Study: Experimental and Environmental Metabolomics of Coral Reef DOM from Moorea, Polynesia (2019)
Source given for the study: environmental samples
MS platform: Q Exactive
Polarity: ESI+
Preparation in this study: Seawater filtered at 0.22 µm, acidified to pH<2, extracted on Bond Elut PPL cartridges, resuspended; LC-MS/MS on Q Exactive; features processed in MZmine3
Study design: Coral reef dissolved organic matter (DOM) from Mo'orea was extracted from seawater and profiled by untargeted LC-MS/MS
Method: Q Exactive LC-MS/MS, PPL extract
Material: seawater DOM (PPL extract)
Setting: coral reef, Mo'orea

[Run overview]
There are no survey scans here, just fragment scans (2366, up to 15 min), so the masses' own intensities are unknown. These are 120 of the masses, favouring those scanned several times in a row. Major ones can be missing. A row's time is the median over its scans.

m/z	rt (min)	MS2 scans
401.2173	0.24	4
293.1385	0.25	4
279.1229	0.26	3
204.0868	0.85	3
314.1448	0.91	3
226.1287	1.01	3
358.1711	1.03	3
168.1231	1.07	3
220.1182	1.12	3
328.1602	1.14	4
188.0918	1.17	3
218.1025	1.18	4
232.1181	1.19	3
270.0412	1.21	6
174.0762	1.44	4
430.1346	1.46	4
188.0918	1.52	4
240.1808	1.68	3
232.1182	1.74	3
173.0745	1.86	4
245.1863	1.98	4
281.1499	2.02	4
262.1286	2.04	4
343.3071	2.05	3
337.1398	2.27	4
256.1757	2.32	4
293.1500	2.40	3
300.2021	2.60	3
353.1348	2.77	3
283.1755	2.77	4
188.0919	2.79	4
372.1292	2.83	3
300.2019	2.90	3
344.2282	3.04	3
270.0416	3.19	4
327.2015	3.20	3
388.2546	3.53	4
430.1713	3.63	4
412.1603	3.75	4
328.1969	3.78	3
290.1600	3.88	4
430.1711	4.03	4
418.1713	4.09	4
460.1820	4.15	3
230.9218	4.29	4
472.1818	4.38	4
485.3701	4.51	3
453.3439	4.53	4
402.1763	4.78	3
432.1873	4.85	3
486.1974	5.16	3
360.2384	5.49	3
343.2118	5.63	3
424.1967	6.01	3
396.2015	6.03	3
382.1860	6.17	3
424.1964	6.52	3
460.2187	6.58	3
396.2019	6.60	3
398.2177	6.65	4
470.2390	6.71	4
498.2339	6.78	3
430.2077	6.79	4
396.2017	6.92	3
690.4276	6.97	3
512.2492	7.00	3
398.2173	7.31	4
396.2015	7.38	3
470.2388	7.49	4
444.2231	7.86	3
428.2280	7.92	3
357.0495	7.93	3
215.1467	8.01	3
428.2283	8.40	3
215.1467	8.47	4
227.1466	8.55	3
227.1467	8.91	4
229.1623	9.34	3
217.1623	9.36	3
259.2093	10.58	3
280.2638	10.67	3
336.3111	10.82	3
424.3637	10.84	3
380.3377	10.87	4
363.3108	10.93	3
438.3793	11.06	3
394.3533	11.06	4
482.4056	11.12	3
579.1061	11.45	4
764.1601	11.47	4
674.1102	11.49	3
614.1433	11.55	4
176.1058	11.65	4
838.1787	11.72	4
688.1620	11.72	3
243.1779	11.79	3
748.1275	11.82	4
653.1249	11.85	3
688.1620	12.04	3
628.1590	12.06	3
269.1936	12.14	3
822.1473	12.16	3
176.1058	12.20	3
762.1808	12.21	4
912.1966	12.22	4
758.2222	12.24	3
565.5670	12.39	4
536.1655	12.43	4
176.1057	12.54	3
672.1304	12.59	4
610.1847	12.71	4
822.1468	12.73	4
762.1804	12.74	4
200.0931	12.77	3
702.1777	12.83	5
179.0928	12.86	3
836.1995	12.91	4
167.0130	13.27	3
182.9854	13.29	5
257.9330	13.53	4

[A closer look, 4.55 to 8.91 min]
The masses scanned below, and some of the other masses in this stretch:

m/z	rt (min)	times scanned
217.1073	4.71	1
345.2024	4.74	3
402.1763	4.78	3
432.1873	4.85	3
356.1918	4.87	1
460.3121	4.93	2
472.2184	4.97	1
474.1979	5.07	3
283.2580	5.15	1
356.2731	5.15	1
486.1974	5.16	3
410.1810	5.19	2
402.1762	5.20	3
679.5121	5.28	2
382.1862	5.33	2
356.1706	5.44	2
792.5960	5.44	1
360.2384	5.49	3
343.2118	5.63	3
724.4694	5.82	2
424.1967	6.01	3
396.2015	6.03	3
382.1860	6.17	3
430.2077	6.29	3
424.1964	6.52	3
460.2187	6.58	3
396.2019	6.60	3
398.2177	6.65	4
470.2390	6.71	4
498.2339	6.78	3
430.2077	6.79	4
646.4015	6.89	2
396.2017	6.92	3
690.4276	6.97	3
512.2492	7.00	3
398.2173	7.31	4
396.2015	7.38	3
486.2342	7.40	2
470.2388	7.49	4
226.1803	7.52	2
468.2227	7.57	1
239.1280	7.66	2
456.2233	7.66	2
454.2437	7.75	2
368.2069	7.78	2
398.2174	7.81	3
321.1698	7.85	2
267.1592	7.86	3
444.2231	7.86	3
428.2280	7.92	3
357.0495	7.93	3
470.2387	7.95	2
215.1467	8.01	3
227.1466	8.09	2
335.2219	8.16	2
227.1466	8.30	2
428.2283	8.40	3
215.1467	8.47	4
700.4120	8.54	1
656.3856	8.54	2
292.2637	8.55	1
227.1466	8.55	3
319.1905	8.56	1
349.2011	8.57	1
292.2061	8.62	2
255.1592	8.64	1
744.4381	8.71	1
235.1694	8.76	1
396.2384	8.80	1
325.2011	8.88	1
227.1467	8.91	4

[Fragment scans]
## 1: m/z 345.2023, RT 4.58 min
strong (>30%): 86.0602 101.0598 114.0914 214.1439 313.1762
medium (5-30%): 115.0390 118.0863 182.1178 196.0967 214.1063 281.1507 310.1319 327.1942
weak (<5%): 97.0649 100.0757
Composition C16H29N2O6+; not identified further. Estimated probability 1.00. Class: Carboxylic acids and derivatives.
Fragment ions: m/z 86.0602 C4H8NO+; m/z 97.0649 C6H9O+; m/z 100.0757 C5H10NO+; m/z 101.0598 C5H9O2+; m/z 114.0914 C6H12NO+; m/z 115.0390 C5H7O3+; m/z 118.0863 C5H12NO2+; m/z 182.1178 C10H16NO2+; m/z 196.0967 C10H14NO3+; m/z 214.1439 C11H20NO3+; m/z 281.1507 C14H21N2O4+; m/z 313.1762 C15H25N2O5+ (loss of CH4O)

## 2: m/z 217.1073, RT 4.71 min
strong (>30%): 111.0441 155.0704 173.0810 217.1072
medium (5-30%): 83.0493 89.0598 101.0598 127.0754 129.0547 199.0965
Composition C10H17O5+; not identified further. Estimated probability 0.99.
Fragment ions: m/z 83.0493 C5H7O+; m/z 89.0598 C4H9O2+; m/z 101.0598 C5H9O2+; m/z 111.0441 C6H7O2+; m/z 127.0754 C7H11O2+ (loss of C3H6O3); m/z 129.0547 C6H9O3+ (loss of C4H8O2); m/z 155.0704 C8H11O3+ (loss of C2H6O2); m/z 173.0810 C8H13O4+ (loss of C2H4O); m/z 199.0965 C10H15O4+ (loss of H2O); m/z 217.1072 precursor

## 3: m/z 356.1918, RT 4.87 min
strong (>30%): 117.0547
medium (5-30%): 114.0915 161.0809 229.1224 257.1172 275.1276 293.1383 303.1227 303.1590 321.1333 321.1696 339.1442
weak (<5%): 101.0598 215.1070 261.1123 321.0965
Tentatively COC(=O)COCCOCCOCCOCCOCC(=O)OC or a related isomer (C14H26O9, [M+NH4]+). Estimated probability 0.51.
Ranked candidates for C14H26O9 [M+NH4]+: COC(=O)COCCOCCOCCOCCOCC(=O)OC 8%; O=C(O)CCOCCOCCOCCOCCOCCC(=O)O 5%; none of these 87%
Fragment ions: m/z 101.0598 C5H9O2+; m/z 117.0547 C5H9O3+; m/z 161.0809 C7H13O4+

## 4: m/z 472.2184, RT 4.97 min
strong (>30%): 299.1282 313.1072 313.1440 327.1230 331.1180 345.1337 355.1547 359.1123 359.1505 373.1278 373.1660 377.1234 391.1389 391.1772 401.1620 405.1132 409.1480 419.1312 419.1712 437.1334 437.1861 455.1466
C22H34NO10+; most likely C22H30O10 as [M+NH4]+. No structure assigned. Estimated probability 0.89.
Fragment ions: m/z 313.1440 C19H21O4+; m/z 327.1230 C19H19O5+; m/z 345.1337 C19H21O6+; m/z 355.1547 C21H23O5+; m/z 359.1123 C19H19O7+; m/z 359.1505 C20H23O6+; m/z 373.1278 C20H21O7+; m/z 373.1660 C21H25O6+; m/z 377.1234 C19H21O8+; m/z 391.1389 C20H23O8+; m/z 391.1772 C21H27O7+; m/z 409.1480 C20H25O9+; m/z 419.1712 C22H27O8+ (loss of 2 H2O + NH3)

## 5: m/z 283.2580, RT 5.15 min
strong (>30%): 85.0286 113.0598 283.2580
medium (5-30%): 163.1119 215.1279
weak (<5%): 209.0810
No confident match or formula.

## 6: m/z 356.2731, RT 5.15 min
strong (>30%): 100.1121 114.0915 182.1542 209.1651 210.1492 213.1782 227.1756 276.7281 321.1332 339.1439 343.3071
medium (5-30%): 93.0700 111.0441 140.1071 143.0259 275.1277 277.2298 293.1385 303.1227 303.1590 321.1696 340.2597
Fragments with one fitting formula: 140.1071 C8H14NO+, 114.0915 C6H12NO+, 111.0441 C6H7O2+, 100.1121 C6H14N+, 93.0700 C7H9+.

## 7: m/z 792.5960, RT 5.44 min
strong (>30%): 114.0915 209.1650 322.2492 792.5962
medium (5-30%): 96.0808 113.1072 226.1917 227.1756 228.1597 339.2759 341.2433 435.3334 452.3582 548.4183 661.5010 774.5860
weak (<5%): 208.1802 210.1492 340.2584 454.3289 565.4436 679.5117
Neutral losses: H2O to 774.5860. Fragments with one fitting formula: 114.0915 C6H12NO+, 113.1072 C6H13N2+, 96.0808 C6H10N+.

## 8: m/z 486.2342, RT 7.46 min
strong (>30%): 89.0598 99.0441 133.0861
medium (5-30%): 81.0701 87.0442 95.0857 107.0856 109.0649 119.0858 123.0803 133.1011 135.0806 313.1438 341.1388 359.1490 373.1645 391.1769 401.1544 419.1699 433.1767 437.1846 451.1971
C23H36NO10+; most likely C23H32O10 as [M+NH4]+. No structure assigned. Estimated probability 0.85.
Fragment ions: m/z 81.0701 C6H9+; m/z 87.0442 C4H7O2+; m/z 89.0598 C4H9O2+; m/z 95.0857 C7H11+; m/z 99.0441 C5H7O2+; m/z 107.0856 C8H11+; m/z 109.0649 C7H9O+; m/z 119.0858 C9H11+; m/z 123.0803 C8H11O+; m/z 133.0861 C6H13O3+; m/z 133.1011 C10H13+; m/z 135.0806 C9H11O+; m/z 341.1388 C20H21O5+; m/z 359.1490 C20H23O6+; m/z 373.1645 C21H25O6+; m/z 391.1769 C21H27O7+; m/z 419.1699 C22H27O8+; m/z 451.1971 C23H31O9+ (loss of H2O + NH3)

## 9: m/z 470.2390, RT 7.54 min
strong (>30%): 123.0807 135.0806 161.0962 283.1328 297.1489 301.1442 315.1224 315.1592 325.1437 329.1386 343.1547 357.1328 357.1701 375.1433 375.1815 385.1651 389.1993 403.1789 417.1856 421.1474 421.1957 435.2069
Composition C23H36NO9+; not identified further.

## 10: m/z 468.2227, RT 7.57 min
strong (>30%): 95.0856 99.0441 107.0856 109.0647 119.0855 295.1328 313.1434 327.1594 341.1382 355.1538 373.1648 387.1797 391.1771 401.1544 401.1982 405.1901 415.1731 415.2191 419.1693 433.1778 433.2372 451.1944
Composition C23H34NO9+; not identified further. Estimated probability 0.99.
Fragment ions: m/z 95.0856 C7H11+; m/z 99.0441 C5H7O2+; m/z 107.0856 C8H11+; m/z 109.0647 C7H9O+; m/z 119.0855 C9H11+; m/z 327.1594 C20H23O4+; m/z 341.1382 C20H21O5+; m/z 355.1538 C21H23O5+; m/z 373.1648 C21H25O6+; m/z 387.1797 C22H27O6+; m/z 391.1771 C21H27O7+ (loss of C2H7NO2); m/z 405.1901 C22H29O7+ (loss of CH5NO2); m/z 415.2191 C20H33NO8+•; m/z 419.1693 C22H27O8+

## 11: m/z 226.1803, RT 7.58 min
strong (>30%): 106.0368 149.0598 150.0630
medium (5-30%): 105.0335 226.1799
Composition C13H24NO2+; not identified further. This scan alone may not settle the call. Much of the strong signal is not assigned to this ion.

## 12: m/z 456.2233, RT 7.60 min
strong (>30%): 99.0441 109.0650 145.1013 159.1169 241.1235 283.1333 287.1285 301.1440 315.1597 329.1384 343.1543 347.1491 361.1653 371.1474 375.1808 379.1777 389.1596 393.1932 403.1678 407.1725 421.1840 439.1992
Composition C22H34NO9+; not identified further. Estimated probability 1.00.
Fragment ions: m/z 99.0441 C5H7O2+; m/z 109.0650 C7H9O+; m/z 145.1013 C11H13+; m/z 159.1169 C12H15+; m/z 241.1235 C16H17O2+; m/z 315.1597 C19H23O4+; m/z 329.1384 C19H21O5+; m/z 343.1543 C20H23O5+; m/z 347.1491 C19H23O6+; m/z 361.1653 C20H25O6+; m/z 375.1808 C21H27O6+; m/z 389.1596 C21H25O7+

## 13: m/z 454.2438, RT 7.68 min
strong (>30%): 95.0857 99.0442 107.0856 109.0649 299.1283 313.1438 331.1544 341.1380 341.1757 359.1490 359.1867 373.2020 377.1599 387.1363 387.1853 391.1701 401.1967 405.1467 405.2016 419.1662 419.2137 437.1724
C23H36NO8+; most likely C23H32O8 as [M+NH4]+. No structure assigned. Estimated probability 0.98.
Fragment ions: m/z 95.0857 C7H11+; m/z 99.0442 C5H7O2+; m/z 107.0856 C8H11+; m/z 109.0649 C7H9O+; m/z 341.1380 C20H21O5+; m/z 341.1757 C21H25O4+; m/z 359.1490 C20H23O6+; m/z 359.1867 C21H27O5+; m/z 373.2020 C22H29O5+; m/z 377.1599 C20H25O7+; m/z 401.1967 C23H29O6+ (loss of 2 H2O + NH3)

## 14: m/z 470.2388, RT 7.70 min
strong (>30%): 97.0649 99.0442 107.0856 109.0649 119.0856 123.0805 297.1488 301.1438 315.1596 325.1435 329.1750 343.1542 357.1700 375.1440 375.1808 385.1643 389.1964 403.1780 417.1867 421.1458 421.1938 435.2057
Best ion formula, uncertain: C23H36NO9+. Estimated probability 0.55.
Fragment ions: m/z 97.0649 C6H9O+; m/z 99.0442 C5H7O2+; m/z 107.0856 C8H11+; m/z 109.0649 C7H9O+; m/z 119.0856 C9H11+; m/z 123.0805 C8H11O+; m/z 325.1435 C20H21O4+; m/z 329.1750 C20H25O4+; m/z 343.1542 C20H23O5+; m/z 357.1700 C21H25O5+; m/z 375.1440 C20H23O7+; m/z 375.1808 C21H27O6+; m/z 385.1643 C22H25O6+; m/z 389.1964 C22H29O6+

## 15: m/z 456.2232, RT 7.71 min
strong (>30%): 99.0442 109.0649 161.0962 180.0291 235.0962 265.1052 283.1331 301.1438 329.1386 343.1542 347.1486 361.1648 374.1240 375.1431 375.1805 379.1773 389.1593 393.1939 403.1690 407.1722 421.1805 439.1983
Composition C22H34NO9+; not identified further. Estimated probability 1.00.
Fragment ions: m/z 99.0442 C5H7O2+; m/z 109.0649 C7H9O+; m/z 161.0962 C11H13O+; m/z 180.0291 C8H6NO4+; m/z 235.0962 C13H15O4+; m/z 329.1386 C19H21O5+; m/z 343.1542 C20H23O5+; m/z 347.1486 C19H23O6+; m/z 361.1648 C20H25O6+; m/z 375.1431 C20H23O7+; m/z 375.1805 C21H27O6+; m/z 389.1593 C21H25O7+; m/z 407.1722 C21H27O8+; m/z 439.1983 C22H31O9+ (loss of NH3)

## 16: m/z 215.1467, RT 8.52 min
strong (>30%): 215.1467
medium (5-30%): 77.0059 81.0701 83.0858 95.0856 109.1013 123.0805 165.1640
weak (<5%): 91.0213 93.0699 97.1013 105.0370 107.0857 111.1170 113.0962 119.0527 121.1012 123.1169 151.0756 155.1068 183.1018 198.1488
C12H23OS+; most likely C12H22OS as [M+H]+. No structure assigned. Estimated probability 0.88.
Fragment ions: m/z 77.0059 C2H5OS+; m/z 81.0701 C6H9+; m/z 83.0858 C6H11+; m/z 91.0213 C3H7OS+; m/z 93.0699 C7H9+; m/z 95.0856 C7H11+; m/z 97.1013 C7H13+; m/z 105.0370 C4H9OS+; m/z 107.0857 C8H11+; m/z 109.1013 C8H13+; m/z 111.1170 C8H15+; m/z 113.0962 C7H13O+; m/z 119.0527 C5H11OS+ (loss of C7H12); m/z 121.1012 C9H13+; m/z 123.0805 C8H11O+; m/z 123.1169 C9H15+ (loss of C3H8OS); m/z 165.1640 C12H21+ (loss of H2OS); m/z 215.1467 precursor

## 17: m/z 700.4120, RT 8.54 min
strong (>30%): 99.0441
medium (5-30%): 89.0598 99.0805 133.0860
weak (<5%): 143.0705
C32H62NO15+; most likely C32H58O15 as [M+NH4]+. No structure assigned. Estimated probability 0.99.
Fragment ions: m/z 89.0598 C4H9O2+; m/z 99.0441 C5H7O2+; m/z 99.0805 C6H11O+; m/z 133.0860 C6H13O3+; m/z 143.0705 C7H11O3+

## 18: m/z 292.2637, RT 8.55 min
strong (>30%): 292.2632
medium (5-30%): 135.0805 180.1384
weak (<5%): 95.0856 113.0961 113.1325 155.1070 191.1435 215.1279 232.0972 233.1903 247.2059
C19H34NO+; most likely C19H33NO as [M+H]+. No structure assigned. Estimated probability 0.97. Class: Benzene and substituted derivatives.
Fragment ions: m/z 95.0856 C7H11+; m/z 113.0961 C7H13O+; m/z 113.1325 C8H17+; m/z 135.0805 C9H11O+; m/z 180.1384 C11H18NO+; m/z 191.1435 C13H19O+; m/z 233.1903 C16H25O+ (loss of C3H9N); m/z 247.2059 C17H27O+ (loss of C2H7N); m/z 292.2632 precursor

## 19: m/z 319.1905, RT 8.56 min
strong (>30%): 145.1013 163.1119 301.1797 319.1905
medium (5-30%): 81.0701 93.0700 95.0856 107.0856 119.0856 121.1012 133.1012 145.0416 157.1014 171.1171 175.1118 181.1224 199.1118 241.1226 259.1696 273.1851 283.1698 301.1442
Composition C19H27O4+; not identified further. Estimated probability 1.00.
Fragment ions: m/z 81.0701 C6H9+; m/z 93.0700 C7H9+; m/z 95.0856 C7H11+; m/z 107.0856 C8H11+; m/z 119.0856 C9H11+; m/z 121.1012 C9H13+; m/z 133.1012 C10H13+; m/z 145.1013 C11H13+; m/z 157.1014 C12H13+; m/z 163.1119 C11H15O+; m/z 171.1171 C13H15+; m/z 175.1118 C12H15O+; m/z 181.1224 C11H17O2+; m/z 199.1118 C14H15O+; m/z 241.1226 C16H17O2+; m/z 259.1696 C17H23O2+ (loss of C2H4O2); m/z 273.1851 C18H25O2+ (loss of CH2O2); m/z 283.1698 C19H23O2+ (loss of 2 H2O); m/z 301.1797 C19H25O3+ (loss of H2O); m/z 319.1905 precursor

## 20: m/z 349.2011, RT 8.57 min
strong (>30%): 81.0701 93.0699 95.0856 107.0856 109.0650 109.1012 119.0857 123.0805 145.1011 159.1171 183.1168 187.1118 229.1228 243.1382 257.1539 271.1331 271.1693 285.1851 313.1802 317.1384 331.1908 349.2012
Composition C20H29O5+; not identified further. Estimated probability 1.00.
Fragment ions: m/z 81.0701 C6H9+; m/z 93.0699 C7H9+; m/z 95.0856 C7H11+; m/z 107.0856 C8H11+; m/z 109.0650 C7H9O+; m/z 109.1012 C8H13+; m/z 119.0857 C9H11+; m/z 123.0805 C8H11O+; m/z 145.1011 C11H13+; m/z 159.1171 C12H15+; m/z 183.1168 C14H15+; m/z 187.1118 C13H15O+; m/z 229.1228 C15H17O2+; m/z 243.1382 C16H19O2+; m/z 257.1539 C17H21O2+ (loss of C3H8O3); m/z 271.1331 C17H19O3+; m/z 271.1693 C18H23O2+ (loss of C2H6O3); m/z 285.1851 C19H25O2+ (loss of CH2O2 + H2O); m/z 313.1802 C20H25O3+ (loss of 2 H2O); m/z 331.1908 C20H27O4+ (loss of H2O); m/z 349.2012 precursor

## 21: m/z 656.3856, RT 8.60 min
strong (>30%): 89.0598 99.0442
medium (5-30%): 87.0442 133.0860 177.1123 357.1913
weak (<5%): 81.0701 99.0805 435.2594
C30H58NO14+; most likely C30H54O14 as [M+NH4]+. No structure assigned. Estimated probability 0.98. Class: Carboxylic acids and derivatives.
Fragment ions: m/z 81.0701 C6H9+; m/z 87.0442 C4H7O2+; m/z 89.0598 C4H9O2+; m/z 99.0442 C5H7O2+; m/z 99.0805 C6H11O+; m/z 133.0860 C6H13O3+; m/z 177.1123 C8H17O4+; m/z 357.1913 C18H29O7+; m/z 435.2594 C21H39O9+

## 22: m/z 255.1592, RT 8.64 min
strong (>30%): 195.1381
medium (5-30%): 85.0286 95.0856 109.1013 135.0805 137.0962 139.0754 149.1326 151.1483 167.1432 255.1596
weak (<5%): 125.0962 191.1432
Composition C14H23O4+; not identified further. Estimated probability 0.99.
Fragment ions: m/z 85.0286 C4H5O2+; m/z 95.0856 C7H11+; m/z 109.1013 C8H13+; m/z 125.0962 C8H13O+; m/z 135.0805 C9H11O+; m/z 137.0962 C9H13O+; m/z 139.0754 C8H11O2+; m/z 149.1326 C11H17+; m/z 151.1483 C11H19+; m/z 167.1432 C11H19O+ (loss of C3H4O3); m/z 191.1432 C13H19O+ (loss of CH2O2 + H2O); m/z 195.1381 C12H19O2+ (loss of C2H4O2); m/z 255.1596 precursor

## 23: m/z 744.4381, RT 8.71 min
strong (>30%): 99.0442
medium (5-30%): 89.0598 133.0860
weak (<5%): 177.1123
C34H66NO16+; most likely C34H62O16 as [M+NH4]+. No structure assigned. Estimated probability 0.99.
Fragment ions: m/z 89.0598 C4H9O2+; m/z 99.0442 C5H7O2+; m/z 133.0860 C6H13O3+; m/z 177.1123 C8H17O4+

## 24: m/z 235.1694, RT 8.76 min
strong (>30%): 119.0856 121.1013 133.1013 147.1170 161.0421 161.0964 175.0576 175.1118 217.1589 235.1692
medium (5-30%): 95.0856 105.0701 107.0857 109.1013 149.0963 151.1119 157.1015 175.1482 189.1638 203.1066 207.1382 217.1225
Composition C15H23O2+; not identified further. Estimated probability 1.00.
Fragment ions: m/z 95.0856 C7H11+; m/z 105.0701 C8H9+; m/z 107.0857 C8H11+; m/z 109.1013 C8H13+; m/z 119.0856 C9H11+; m/z 121.1013 C9H13+; m/z 133.1013 C10H13+; m/z 147.1170 C11H15+ (loss of C4H8O2); m/z 149.0963 C10H13O+ (loss of C5H10O); m/z 151.1119 C10H15O+ (loss of C5H8O); m/z 157.1015 C12H13+; m/z 161.0964 C11H13O+ (loss of C4H10O); m/z 175.1118 C12H15O+ (loss of C3H8O); m/z 175.1482 C13H19+ (loss of C2H4O2); m/z 189.1638 C14H21+ (loss of CH2O2); m/z 207.1382 C13H19O2+ (loss of C2H4); m/z 217.1589 C15H21O+ (loss of H2O); m/z 235.1692 precursor

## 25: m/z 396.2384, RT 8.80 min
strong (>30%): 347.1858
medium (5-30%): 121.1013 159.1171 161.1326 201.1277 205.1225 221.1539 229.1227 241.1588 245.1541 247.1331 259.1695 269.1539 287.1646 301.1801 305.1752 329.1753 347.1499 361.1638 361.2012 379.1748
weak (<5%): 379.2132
C21H34NO6+; most likely C21H30O6 as [M+NH4]+. No structure assigned. Estimated probability 0.99.
Fragment ions: m/z 121.1013 C9H13+; m/z 159.1171 C12H15+; m/z 161.1326 C12H17+; m/z 201.1277 C14H17O+; m/z 205.1225 C13H17O2+; m/z 221.1539 C14H21O2+; m/z 245.1541 C16H21O2+; m/z 247.1331 C15H19O3+; m/z 259.1695 C17H23O2+; m/z 269.1539 C18H21O2+; m/z 287.1646 C18H23O3+; m/z 301.1801 C19H25O3+; m/z 305.1752 C18H25O4+ (loss of C3H9NO2); m/z 329.1753 C20H25O4+; m/z 347.1858 C20H27O5+; m/z 361.2012 C21H29O5+ (loss of H2O + NH3); m/z 379.2132 C21H31O6+ (loss of NH3)

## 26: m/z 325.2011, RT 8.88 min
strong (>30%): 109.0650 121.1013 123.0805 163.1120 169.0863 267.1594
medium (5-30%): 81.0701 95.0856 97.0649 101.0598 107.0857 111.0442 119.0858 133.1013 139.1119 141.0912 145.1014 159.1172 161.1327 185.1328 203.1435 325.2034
Composition C18H29O5+; not identified further. Estimated probability 0.99.
Fragment ions: m/z 81.0701 C6H9+; m/z 95.0856 C7H11+; m/z 97.0649 C6H9O+; m/z 101.0598 C5H9O2+; m/z 107.0857 C8H11+; m/z 109.0650 C7H9O+; m/z 111.0442 C6H7O2+; m/z 119.0858 C9H11+; m/z 121.1013 C9H13+; m/z 123.0805 C8H11O+; m/z 133.1013 C10H13+; m/z 139.1119 C9H15O+; m/z 141.0912 C8H13O2+; m/z 145.1014 C11H13+; m/z 159.1172 C12H15+; m/z 161.1327 C12H17+; m/z 163.1120 C11H15O+; m/z 169.0863 C9H13O3+; m/z 203.1435 C14H19O+; m/z 267.1594 C15H23O4+ (loss of C3H6O); m/z 325.2034 precursor

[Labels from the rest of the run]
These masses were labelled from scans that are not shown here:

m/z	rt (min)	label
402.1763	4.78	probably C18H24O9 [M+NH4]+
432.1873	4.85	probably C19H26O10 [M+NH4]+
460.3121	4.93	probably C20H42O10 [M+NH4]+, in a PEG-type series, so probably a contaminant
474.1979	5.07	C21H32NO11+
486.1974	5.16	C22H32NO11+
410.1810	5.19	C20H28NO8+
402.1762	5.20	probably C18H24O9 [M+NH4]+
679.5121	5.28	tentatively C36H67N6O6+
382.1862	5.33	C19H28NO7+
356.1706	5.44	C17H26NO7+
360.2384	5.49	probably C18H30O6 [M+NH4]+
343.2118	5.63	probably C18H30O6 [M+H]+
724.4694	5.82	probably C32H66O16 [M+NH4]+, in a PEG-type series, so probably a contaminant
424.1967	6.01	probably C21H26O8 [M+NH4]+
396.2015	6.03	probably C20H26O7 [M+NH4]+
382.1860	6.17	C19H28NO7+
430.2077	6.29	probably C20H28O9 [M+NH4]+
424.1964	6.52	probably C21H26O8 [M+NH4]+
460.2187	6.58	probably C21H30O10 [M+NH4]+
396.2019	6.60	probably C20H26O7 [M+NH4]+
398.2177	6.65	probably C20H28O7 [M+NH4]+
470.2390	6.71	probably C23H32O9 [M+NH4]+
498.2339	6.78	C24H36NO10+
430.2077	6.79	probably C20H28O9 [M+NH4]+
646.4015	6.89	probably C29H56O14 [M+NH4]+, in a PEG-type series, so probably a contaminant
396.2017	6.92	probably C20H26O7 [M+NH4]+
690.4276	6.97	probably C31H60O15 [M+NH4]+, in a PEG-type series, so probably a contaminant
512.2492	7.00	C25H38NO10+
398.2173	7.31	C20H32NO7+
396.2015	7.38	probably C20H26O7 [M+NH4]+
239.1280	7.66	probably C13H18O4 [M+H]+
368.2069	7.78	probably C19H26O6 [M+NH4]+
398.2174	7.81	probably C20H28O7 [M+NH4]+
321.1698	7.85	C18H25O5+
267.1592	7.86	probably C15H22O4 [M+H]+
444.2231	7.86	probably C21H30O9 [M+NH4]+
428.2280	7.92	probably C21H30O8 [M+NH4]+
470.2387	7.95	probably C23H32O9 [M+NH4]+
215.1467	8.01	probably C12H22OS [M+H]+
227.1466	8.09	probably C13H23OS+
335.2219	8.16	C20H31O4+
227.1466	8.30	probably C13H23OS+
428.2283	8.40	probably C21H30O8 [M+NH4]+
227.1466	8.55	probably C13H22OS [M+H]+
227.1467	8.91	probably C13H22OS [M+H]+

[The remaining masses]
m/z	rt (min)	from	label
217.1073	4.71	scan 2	C10H17O5+
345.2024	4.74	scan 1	C16H29N2O6+
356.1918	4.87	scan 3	tentatively COC(=O)COCCOCCOCCOCCOCC(=O)OC or an isomer, C14H26O9 [M+NH4]+, usually a lab contaminant
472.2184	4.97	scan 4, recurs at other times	probably C22H30O10 [M+NH4]+ (perhaps background, or a peak's tail)
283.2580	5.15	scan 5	unknown
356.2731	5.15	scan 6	unknown
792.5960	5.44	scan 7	unknown
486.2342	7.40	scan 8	probably C23H32O10 [M+NH4]+
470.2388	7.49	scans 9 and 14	probably C23H36NO9+
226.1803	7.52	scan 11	probably C13H24NO2+ (the spectrum may be mixed)
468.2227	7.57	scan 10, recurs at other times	C23H34NO9+ (perhaps background, or a peak's tail)
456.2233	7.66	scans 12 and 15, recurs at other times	C22H34NO9+ (perhaps background, or a peak's tail)
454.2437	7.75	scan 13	probably C23H32O8 [M+NH4]+
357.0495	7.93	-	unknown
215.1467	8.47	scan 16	probably C12H22OS [M+H]+
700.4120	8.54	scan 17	probably C32H58O15 [M+NH4]+, in a PEG-type series, so probably a contaminant
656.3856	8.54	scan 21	probably C30H54O14 [M+NH4]+, in a PEG-type series, so probably a contaminant
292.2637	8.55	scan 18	probably C19H33NO [M+H]+
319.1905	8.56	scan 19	C19H27O4+
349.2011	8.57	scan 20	C20H29O5+
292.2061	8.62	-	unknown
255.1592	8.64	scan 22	C14H23O4+
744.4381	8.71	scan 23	probably C34H62O16 [M+NH4]+, in a PEG-type series, so probably a contaminant
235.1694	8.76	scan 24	C15H23O2+
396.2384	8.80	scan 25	probably C21H30O6 [M+NH4]+
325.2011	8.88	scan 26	C18H29O5+